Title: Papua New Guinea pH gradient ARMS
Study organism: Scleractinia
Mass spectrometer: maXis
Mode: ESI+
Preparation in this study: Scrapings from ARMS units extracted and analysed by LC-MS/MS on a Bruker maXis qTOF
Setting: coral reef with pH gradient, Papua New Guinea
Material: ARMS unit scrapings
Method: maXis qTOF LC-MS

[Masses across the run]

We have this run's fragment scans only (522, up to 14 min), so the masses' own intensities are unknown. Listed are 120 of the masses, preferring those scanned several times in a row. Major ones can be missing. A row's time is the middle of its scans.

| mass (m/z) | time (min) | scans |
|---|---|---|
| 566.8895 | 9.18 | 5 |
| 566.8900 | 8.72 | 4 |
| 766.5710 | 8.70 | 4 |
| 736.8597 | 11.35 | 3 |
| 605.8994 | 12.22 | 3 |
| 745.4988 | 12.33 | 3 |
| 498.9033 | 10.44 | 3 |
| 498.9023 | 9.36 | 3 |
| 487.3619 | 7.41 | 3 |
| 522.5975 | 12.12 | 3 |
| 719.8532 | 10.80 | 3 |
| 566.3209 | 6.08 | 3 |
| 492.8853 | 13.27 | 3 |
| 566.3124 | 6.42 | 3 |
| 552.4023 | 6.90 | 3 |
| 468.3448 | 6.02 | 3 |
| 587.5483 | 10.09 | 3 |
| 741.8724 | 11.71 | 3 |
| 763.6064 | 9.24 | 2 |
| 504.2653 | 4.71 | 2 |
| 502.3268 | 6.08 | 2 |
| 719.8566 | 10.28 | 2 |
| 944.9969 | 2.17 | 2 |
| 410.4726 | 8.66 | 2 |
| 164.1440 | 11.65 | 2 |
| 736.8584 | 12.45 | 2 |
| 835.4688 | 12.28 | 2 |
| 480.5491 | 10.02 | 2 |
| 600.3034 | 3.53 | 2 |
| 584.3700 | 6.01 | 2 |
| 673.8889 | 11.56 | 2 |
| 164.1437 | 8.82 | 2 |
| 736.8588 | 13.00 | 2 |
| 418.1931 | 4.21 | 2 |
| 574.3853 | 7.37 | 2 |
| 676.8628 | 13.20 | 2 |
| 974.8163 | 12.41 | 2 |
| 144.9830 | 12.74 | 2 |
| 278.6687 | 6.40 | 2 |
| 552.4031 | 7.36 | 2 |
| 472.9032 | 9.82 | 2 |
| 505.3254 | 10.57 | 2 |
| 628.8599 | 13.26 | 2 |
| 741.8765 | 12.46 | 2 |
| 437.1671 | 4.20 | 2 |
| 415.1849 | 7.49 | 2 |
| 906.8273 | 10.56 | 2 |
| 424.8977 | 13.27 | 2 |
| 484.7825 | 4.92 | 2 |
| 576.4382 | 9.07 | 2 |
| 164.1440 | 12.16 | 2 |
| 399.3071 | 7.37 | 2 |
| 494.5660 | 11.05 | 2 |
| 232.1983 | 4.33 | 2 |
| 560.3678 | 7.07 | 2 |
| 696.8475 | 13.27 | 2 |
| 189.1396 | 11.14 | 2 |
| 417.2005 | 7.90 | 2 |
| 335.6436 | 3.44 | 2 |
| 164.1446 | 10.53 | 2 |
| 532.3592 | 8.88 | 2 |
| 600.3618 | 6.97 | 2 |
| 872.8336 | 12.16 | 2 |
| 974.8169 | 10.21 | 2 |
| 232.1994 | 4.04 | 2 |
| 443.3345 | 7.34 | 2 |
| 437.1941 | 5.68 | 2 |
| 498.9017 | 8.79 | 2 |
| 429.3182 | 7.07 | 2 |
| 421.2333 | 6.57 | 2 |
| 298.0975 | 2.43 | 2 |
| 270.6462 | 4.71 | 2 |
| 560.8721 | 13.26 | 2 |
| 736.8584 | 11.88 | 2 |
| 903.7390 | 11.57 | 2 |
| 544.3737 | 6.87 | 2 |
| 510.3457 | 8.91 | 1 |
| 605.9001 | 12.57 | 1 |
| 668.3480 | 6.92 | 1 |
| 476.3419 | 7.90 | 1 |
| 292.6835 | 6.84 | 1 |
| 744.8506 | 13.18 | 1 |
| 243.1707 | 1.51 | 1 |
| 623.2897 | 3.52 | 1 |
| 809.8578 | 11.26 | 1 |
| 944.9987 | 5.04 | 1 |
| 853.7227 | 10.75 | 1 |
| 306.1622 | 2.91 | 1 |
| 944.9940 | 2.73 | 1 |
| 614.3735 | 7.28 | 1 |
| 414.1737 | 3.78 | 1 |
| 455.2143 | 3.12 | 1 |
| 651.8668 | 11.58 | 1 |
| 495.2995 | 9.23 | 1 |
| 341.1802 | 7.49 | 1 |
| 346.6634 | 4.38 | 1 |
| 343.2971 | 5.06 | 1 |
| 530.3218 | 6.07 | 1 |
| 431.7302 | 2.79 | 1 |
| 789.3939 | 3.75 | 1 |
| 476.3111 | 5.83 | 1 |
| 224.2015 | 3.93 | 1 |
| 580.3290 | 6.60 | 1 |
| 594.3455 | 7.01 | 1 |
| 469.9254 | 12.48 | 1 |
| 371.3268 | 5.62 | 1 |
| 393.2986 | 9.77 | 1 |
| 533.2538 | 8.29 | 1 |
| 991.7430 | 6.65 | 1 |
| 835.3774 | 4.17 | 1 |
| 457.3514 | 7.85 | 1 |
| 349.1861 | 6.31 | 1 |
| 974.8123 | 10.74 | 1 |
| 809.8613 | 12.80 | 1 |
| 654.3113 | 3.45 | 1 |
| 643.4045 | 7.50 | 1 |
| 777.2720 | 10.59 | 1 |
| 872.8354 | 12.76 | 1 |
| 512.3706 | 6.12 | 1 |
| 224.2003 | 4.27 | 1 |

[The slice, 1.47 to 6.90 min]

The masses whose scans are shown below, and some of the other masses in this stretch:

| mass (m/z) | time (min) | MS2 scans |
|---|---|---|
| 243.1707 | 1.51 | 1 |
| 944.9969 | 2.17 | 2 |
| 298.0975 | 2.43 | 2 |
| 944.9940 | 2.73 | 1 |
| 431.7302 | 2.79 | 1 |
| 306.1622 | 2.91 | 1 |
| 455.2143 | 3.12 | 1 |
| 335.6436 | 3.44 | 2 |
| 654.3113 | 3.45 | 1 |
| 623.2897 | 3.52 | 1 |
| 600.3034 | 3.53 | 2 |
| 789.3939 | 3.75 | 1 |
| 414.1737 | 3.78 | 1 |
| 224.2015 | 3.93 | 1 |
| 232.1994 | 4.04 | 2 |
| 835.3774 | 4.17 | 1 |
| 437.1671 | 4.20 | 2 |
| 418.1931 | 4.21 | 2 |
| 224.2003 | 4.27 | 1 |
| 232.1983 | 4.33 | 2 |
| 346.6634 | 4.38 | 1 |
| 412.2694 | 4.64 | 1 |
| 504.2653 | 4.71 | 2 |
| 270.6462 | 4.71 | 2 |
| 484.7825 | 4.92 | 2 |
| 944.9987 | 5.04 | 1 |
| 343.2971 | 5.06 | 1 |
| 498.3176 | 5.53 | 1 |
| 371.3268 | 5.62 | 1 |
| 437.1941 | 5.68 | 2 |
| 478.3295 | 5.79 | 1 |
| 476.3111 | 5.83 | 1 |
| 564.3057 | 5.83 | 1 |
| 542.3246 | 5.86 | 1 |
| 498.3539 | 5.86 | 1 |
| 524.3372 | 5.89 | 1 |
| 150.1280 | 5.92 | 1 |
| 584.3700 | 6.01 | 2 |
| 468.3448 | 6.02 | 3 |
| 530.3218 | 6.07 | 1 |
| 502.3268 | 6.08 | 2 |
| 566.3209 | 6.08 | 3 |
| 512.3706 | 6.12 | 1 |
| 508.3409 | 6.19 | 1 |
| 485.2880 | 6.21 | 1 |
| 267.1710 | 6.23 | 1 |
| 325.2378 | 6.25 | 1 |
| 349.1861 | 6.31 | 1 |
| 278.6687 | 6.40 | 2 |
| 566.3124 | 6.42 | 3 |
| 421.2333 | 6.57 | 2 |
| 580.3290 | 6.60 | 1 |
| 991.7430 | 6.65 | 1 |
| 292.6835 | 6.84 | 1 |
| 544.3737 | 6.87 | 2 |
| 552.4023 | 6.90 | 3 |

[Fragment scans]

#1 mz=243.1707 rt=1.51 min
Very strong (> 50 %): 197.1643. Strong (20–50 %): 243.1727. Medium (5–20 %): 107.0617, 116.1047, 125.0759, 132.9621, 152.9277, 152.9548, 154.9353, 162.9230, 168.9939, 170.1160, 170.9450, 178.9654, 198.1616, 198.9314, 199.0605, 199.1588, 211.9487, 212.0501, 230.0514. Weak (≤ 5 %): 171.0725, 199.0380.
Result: Likely formula C12H22N2O3 ([M+H]+, ion C12H23N2O3+). This scan alone may not settle the call.
Peaks: 197.1643: C11H21N2O+ loss of CH2O2; 170.1160: C9H16NO2+ loss of C3H7NO; 107.0617: C6H7N2+

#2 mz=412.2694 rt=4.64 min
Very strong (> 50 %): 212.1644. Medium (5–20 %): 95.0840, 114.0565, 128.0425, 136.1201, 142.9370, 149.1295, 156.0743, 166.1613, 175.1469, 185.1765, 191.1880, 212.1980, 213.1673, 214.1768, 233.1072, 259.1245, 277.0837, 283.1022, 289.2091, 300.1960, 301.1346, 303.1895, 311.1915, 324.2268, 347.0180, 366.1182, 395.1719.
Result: Best ion formula, uncertain: C22H38NO6+.

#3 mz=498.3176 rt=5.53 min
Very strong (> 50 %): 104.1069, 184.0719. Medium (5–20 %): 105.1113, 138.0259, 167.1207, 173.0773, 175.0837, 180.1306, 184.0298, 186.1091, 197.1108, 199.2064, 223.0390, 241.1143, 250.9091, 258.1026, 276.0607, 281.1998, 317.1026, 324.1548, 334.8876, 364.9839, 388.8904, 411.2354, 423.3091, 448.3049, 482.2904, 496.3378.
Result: Best ion formula, uncertain: C23H49NO8P+.
Chance of each structure for C23H48NO8P [M+H]+: 11% CCCCCCC(=O)OCC(COP(=O)([O-])OCC[N+](C)(C)C)OCC(O)CCCCCC (in silico); 89% not listed
Peaks: 482.2904: C22H45NO8P+ loss of CH4; 324.1548: C13H27NO6P+; 199.2064: C13H27O+; 184.0719: C5H15NO4P+; 104.1069: C5H14NO+

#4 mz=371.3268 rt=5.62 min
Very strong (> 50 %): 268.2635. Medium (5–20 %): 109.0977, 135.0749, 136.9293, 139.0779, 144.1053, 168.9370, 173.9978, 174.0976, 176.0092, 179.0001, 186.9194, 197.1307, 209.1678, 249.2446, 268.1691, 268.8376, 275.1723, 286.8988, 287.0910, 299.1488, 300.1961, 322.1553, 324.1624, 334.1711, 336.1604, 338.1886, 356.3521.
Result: Best ion formula, uncertain: C21H43N2O3+. This scan alone may not settle the call. Much of the strong signal is not assigned to this ion.

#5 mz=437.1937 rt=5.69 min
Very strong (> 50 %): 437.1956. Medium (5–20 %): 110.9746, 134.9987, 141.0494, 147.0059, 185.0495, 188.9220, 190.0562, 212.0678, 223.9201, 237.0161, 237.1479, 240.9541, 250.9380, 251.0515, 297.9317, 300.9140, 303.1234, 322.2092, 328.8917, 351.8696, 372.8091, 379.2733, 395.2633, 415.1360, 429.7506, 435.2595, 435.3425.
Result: Best ion formula, uncertain: C24H30NaO6+. Another ion of the same compound would help confirm this.

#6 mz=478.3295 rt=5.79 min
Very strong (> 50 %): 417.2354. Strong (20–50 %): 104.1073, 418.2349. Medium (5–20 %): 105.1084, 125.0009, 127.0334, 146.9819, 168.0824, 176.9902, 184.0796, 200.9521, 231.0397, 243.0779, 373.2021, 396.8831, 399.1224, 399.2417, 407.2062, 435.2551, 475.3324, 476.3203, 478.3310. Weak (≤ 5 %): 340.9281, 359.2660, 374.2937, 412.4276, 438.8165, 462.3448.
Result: Best ion formula, uncertain: C24H49NO6P+. Much of the strong signal is not assigned to this ion.

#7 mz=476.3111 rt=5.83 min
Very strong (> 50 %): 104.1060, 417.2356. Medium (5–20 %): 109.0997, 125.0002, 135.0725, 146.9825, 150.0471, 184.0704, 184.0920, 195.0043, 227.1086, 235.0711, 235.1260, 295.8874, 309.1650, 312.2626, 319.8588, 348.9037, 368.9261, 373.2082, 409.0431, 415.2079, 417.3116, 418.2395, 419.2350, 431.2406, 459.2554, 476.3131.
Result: Probably LPC O-14:0, C22H48NO6P, as [M+Na]+.
Peaks: 476.3131: precursor; 417.3116: C21H47NaO4P+ loss of CHNO2; 417.2356: C19H39NaO6P+ loss of C3H9N; 373.2082: C17H35NaO5P+; 184.0920: C7H15NNaO3+; 104.1060: C5H14NO+

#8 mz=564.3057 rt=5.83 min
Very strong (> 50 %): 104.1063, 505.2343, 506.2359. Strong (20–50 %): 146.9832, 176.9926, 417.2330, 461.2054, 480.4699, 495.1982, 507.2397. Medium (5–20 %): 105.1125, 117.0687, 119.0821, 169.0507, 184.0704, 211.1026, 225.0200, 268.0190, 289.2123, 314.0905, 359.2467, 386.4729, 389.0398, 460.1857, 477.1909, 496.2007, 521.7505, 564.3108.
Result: Probably LPC 20:5, C28H48NO7P, as [M+Na]+.
Peaks: 564.3108: precursor; 505.2343: C25H39NaO7P+ loss of C3H9N; 461.2054: C23H35NaO6P+; 169.0507: C8H9O4+; 104.1063: C5H14NO+

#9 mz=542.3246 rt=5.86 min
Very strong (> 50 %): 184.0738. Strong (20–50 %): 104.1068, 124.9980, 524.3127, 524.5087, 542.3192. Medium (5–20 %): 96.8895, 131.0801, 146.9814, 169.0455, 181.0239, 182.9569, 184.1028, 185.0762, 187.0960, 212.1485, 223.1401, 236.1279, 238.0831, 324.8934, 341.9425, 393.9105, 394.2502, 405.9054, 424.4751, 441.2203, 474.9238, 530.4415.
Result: Comes out with scan 8, and the two masses fit one molecule, C28H48NO7P, as [M+Na]+ there and [M+H]+ here. Tentatively the lipid LPC 20:5 (C28H48NO7P, [M+H]+).

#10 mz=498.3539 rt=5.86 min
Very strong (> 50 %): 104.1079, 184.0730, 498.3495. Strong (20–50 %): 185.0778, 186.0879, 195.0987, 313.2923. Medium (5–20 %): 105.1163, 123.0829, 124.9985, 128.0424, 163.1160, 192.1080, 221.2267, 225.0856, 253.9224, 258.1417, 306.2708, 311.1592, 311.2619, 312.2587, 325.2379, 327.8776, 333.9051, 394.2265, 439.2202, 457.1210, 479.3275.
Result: Best ion formula, uncertain: C24H53NO7P+. Class: Glycerophospholipids.
Chance of each structure for C24H52NO7P [M+H]+: 6% 1-O-(1-hydroxyhexadecyl)-glycero-3-phosphocholine, CCCCCCCCCCCCCCCC(O)OCC(O)COP(=O)([O-])OCC[N+](C)(C)C; 4% CCCCCCCCCCCCCCCCOOCC(O)COP(=O)([O-])OCC[N+](C)(C)C; 90% not listed
Peaks: 498.3495: precursor; 311.1592: C13H28O6P+; 225.0856: C8H18O5P+; 221.2267: C16H29+; 195.0987: C11H15O3+; 186.0879: C5H17NO4P+; 124.9985: C2H6O4P+; 104.1079: C5H14NO+

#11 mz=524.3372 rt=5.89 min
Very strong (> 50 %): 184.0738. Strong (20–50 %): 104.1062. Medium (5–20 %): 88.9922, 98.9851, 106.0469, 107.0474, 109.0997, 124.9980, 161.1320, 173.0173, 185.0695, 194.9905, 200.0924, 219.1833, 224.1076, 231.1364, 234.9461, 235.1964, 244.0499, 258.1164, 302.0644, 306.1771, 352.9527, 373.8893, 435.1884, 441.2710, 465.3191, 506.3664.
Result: Best ion formula, uncertain: C25H51NO8P+. This scan alone may not settle the call.

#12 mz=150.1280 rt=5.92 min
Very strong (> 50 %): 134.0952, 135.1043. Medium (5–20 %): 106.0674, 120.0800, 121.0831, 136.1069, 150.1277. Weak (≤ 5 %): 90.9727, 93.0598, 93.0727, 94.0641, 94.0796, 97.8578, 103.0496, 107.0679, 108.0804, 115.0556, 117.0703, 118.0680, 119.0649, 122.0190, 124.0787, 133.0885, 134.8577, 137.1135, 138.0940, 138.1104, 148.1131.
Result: Composition C10H16N+; not identified further. Class: Pyridines and derivatives.
Peaks: 150.1277: precursor; 134.0952: C9H12N+ loss of CH4; 120.0800: C8H10N+ loss of C2H6

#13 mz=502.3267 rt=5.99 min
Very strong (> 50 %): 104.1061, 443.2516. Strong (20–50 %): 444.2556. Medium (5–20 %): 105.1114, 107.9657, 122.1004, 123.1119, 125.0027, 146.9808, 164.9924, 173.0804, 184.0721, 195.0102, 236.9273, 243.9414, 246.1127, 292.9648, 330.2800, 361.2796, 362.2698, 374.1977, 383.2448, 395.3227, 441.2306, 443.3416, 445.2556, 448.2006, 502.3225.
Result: Tentatively the lipid LPC O-16:1 (C24H50NO6P, [M+Na]+).
Peaks: 502.3225: precursor; 443.2516: C21H41NaO6P+ loss of C3H9N; 395.3227: C21H48O4P+; 330.2800: C22H36NO+; 146.9808: C2H5NaO4P+; 104.1061: C5H14NO+

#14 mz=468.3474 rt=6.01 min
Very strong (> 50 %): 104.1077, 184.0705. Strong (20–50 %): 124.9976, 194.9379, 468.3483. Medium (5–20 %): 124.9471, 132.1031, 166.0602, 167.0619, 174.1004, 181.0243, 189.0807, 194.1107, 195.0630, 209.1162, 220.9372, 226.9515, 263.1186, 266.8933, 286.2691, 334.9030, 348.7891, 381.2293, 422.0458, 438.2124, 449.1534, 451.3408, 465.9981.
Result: Best ion formula, uncertain: C23H51NO6P+. This scan alone may not settle the call.

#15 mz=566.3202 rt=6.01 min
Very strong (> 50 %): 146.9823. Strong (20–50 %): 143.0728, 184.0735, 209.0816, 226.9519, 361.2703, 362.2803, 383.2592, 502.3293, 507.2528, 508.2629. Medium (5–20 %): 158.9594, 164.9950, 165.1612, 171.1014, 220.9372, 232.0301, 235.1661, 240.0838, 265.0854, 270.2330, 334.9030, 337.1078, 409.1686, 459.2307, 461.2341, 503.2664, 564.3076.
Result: Best ion formula, uncertain: C28H50NNaO7P+. This scan alone may not settle the call.
Peaks: 507.2528: C25H41NaO7P+ loss of C3H9N; 209.0816: C11H13O4+; 171.1014: C9H15O3+

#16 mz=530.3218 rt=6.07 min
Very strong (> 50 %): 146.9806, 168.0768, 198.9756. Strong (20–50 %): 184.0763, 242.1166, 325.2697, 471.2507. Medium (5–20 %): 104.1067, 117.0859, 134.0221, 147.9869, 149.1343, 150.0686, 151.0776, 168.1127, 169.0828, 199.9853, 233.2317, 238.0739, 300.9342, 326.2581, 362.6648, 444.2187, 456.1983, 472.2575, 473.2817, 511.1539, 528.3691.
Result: Best ion formula, uncertain: C25H50NNaO7P+.
Peaks: 471.2507: C22H41NaO7P+ loss of C3H9N; 184.0763: C12H10NO+; 146.9806: C2H5NaO4P+; 104.1067: C5H14NO+

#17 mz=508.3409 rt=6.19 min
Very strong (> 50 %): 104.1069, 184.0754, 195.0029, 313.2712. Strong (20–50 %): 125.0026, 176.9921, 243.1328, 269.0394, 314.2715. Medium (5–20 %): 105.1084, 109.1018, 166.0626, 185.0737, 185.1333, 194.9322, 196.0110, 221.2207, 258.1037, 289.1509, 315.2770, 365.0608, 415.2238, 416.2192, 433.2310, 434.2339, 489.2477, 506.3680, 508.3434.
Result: Tentatively the lipid LPC 17:1 (C25H50NO7P, [M+H]+).
Peaks: 508.3434: precursor; 313.2712: C19H37O3+; 243.1328: C9H24O5P+; 195.0029: C5H8O6P+; 185.1333: C14H17+; 184.0754: C12H10NO+; 176.9921: C5H6O5P+; 166.0626: C5H13NO3P+; 109.1018: C8H13+; 104.1069: C5H14NO+

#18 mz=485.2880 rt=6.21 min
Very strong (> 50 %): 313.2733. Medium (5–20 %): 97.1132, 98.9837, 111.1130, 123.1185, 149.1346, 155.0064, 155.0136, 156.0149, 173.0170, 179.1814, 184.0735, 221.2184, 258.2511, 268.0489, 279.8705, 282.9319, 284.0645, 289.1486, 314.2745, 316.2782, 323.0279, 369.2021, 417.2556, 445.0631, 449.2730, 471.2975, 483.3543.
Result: Tentatively the lipid LPG 16:0 (C22H45O9P, [M+H]+).
Peaks: 417.2556: C18H42O8P+ loss of C4H4O; 369.2021: C16H34O7P+; 313.2733: C19H37O3+; 98.9837: H4O4P+

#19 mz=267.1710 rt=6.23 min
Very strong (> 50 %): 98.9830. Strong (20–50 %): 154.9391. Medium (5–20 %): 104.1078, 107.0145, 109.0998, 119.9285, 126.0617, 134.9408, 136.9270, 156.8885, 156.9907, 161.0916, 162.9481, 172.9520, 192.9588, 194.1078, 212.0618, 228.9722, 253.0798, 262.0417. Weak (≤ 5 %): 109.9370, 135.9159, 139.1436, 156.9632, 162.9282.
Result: Best ion formula, uncertain: C12H28O4P+. This scan alone may not settle the call. Much of the strong signal is not assigned to this ion.

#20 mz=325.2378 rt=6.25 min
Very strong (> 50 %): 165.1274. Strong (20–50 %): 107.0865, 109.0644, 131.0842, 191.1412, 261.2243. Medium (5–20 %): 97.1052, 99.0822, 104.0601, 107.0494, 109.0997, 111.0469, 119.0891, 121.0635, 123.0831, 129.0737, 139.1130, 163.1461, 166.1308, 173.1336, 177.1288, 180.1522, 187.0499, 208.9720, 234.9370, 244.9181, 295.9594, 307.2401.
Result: Best ion formula, uncertain: C19H33O4+.
Peaks: 191.1412: C13H19O+; 177.1288: C12H17O+; 173.1336: C13H17+; 165.1274: C11H17O+; 163.1461: C12H19+; 139.1130: C9H15O+; 131.0842: C10H11+; 121.0635: C8H9O+; 109.0997: C8H13+; 109.0644: C7H9O+; 107.0865: C8H11+; 107.0494: C7H7O+

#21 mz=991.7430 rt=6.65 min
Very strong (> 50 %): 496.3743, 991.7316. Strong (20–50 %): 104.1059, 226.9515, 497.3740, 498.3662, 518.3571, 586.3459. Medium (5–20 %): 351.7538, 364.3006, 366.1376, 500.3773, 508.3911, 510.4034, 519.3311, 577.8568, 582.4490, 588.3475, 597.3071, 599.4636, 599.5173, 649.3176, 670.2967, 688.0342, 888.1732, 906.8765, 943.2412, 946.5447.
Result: Best ion formula, uncertain: C50H109N2O12P2+. Another ion of the same compound would help confirm this.
Peaks: 991.7316: precursor; 599.5173: C36H71O6+; 104.1059: C5H14NO+

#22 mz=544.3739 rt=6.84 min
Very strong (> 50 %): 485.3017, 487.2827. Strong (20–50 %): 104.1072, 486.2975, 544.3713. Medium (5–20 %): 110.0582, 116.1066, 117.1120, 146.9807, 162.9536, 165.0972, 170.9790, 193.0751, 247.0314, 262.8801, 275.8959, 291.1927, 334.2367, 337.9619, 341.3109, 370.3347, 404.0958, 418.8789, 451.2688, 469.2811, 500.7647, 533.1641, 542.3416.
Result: Composition C27H56NNaO6P+; not identified further.
Peaks: 544.3713: precursor; 486.2975: C23H46NNaO6P+ loss of C4H10; 485.3017: C24H47NaO6P+ loss of C3H9N; 146.9807: C2H5NaO4P+; 116.1066: C6H14NO+; 104.1072: C5H14NO+

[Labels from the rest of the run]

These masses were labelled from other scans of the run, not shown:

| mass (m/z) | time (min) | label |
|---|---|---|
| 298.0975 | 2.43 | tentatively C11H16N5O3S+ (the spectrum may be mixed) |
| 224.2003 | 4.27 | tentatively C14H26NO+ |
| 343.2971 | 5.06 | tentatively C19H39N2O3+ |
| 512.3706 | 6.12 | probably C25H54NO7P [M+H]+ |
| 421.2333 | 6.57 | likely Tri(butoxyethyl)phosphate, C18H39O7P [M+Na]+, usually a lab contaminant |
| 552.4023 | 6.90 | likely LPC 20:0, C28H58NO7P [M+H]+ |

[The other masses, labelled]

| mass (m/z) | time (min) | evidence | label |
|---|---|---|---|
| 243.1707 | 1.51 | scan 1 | probably C12H22N2O3 [M+H]+ |
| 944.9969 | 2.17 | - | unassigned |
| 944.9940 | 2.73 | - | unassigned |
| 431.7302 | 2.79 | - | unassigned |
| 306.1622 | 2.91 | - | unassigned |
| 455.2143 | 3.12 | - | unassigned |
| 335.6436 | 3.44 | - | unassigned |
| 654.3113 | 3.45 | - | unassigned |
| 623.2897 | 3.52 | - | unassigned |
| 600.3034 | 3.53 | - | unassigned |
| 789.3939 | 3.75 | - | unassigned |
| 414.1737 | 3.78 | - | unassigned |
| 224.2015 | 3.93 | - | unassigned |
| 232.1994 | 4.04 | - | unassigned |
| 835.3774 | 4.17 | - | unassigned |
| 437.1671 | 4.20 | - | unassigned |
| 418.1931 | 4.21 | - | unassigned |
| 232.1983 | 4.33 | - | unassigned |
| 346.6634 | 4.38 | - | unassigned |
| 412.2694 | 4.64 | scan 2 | tentatively C22H38NO6+ |
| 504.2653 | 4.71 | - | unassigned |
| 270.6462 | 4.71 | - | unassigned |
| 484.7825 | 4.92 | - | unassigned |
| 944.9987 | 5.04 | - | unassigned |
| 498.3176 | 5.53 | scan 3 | tentatively C23H49NO8P+ |
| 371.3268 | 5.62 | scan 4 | tentatively C21H43N2O3+ (the spectrum may be mixed) |
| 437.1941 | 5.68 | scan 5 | tentatively C24H30NaO6+ |
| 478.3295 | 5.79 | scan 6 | tentatively C24H49NO6P+ (the spectrum may be mixed) |
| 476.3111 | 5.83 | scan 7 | likely LPC O-14:0, C22H48NO6P [M+Na]+ |
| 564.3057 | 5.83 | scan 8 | likely LPC 20:5, C28H48NO7P [M+Na]+ |
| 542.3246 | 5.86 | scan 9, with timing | probably [M+H]+ of the molecule that gives 564.3057 (likely LPC 20:5) |
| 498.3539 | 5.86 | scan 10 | tentatively C24H53NO7P+ |
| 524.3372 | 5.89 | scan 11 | tentatively C25H51NO8P+ |
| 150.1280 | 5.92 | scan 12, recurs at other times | C10H16N+ (perhaps background, or a peak's tail) |
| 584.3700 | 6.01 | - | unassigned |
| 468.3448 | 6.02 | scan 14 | tentatively C23H51NO6P+ |
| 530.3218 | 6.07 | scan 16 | tentatively C25H50NNaO7P+ |
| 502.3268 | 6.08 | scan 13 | tentatively LPC O-16:1, C24H50NO6P [M+Na]+ |
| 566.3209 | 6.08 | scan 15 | tentatively C28H50NNaO7P+ |
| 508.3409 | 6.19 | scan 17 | tentatively LPC 17:1, C25H50NO7P [M+H]+, often an added standard |
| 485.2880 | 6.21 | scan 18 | tentatively LPG 16:0, C22H45O9P [M+H]+ |
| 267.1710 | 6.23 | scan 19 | tentatively C12H28O4P+ (the spectrum may be mixed) |
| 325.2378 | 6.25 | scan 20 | tentatively C19H33O4+ |
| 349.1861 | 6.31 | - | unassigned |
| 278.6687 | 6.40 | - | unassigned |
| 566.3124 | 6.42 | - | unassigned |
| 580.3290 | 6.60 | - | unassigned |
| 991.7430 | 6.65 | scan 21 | tentatively C50H109N2O12P2+ |
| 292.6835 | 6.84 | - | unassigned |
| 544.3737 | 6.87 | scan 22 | C27H56NNaO6P+ |

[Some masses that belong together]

- At 5.83 min, 2 masses probably come from one molecule, likely LPC 20:5 (C28H48NO7P): 564.3057 [M+Na]+ and 542.3246 [M+H]+.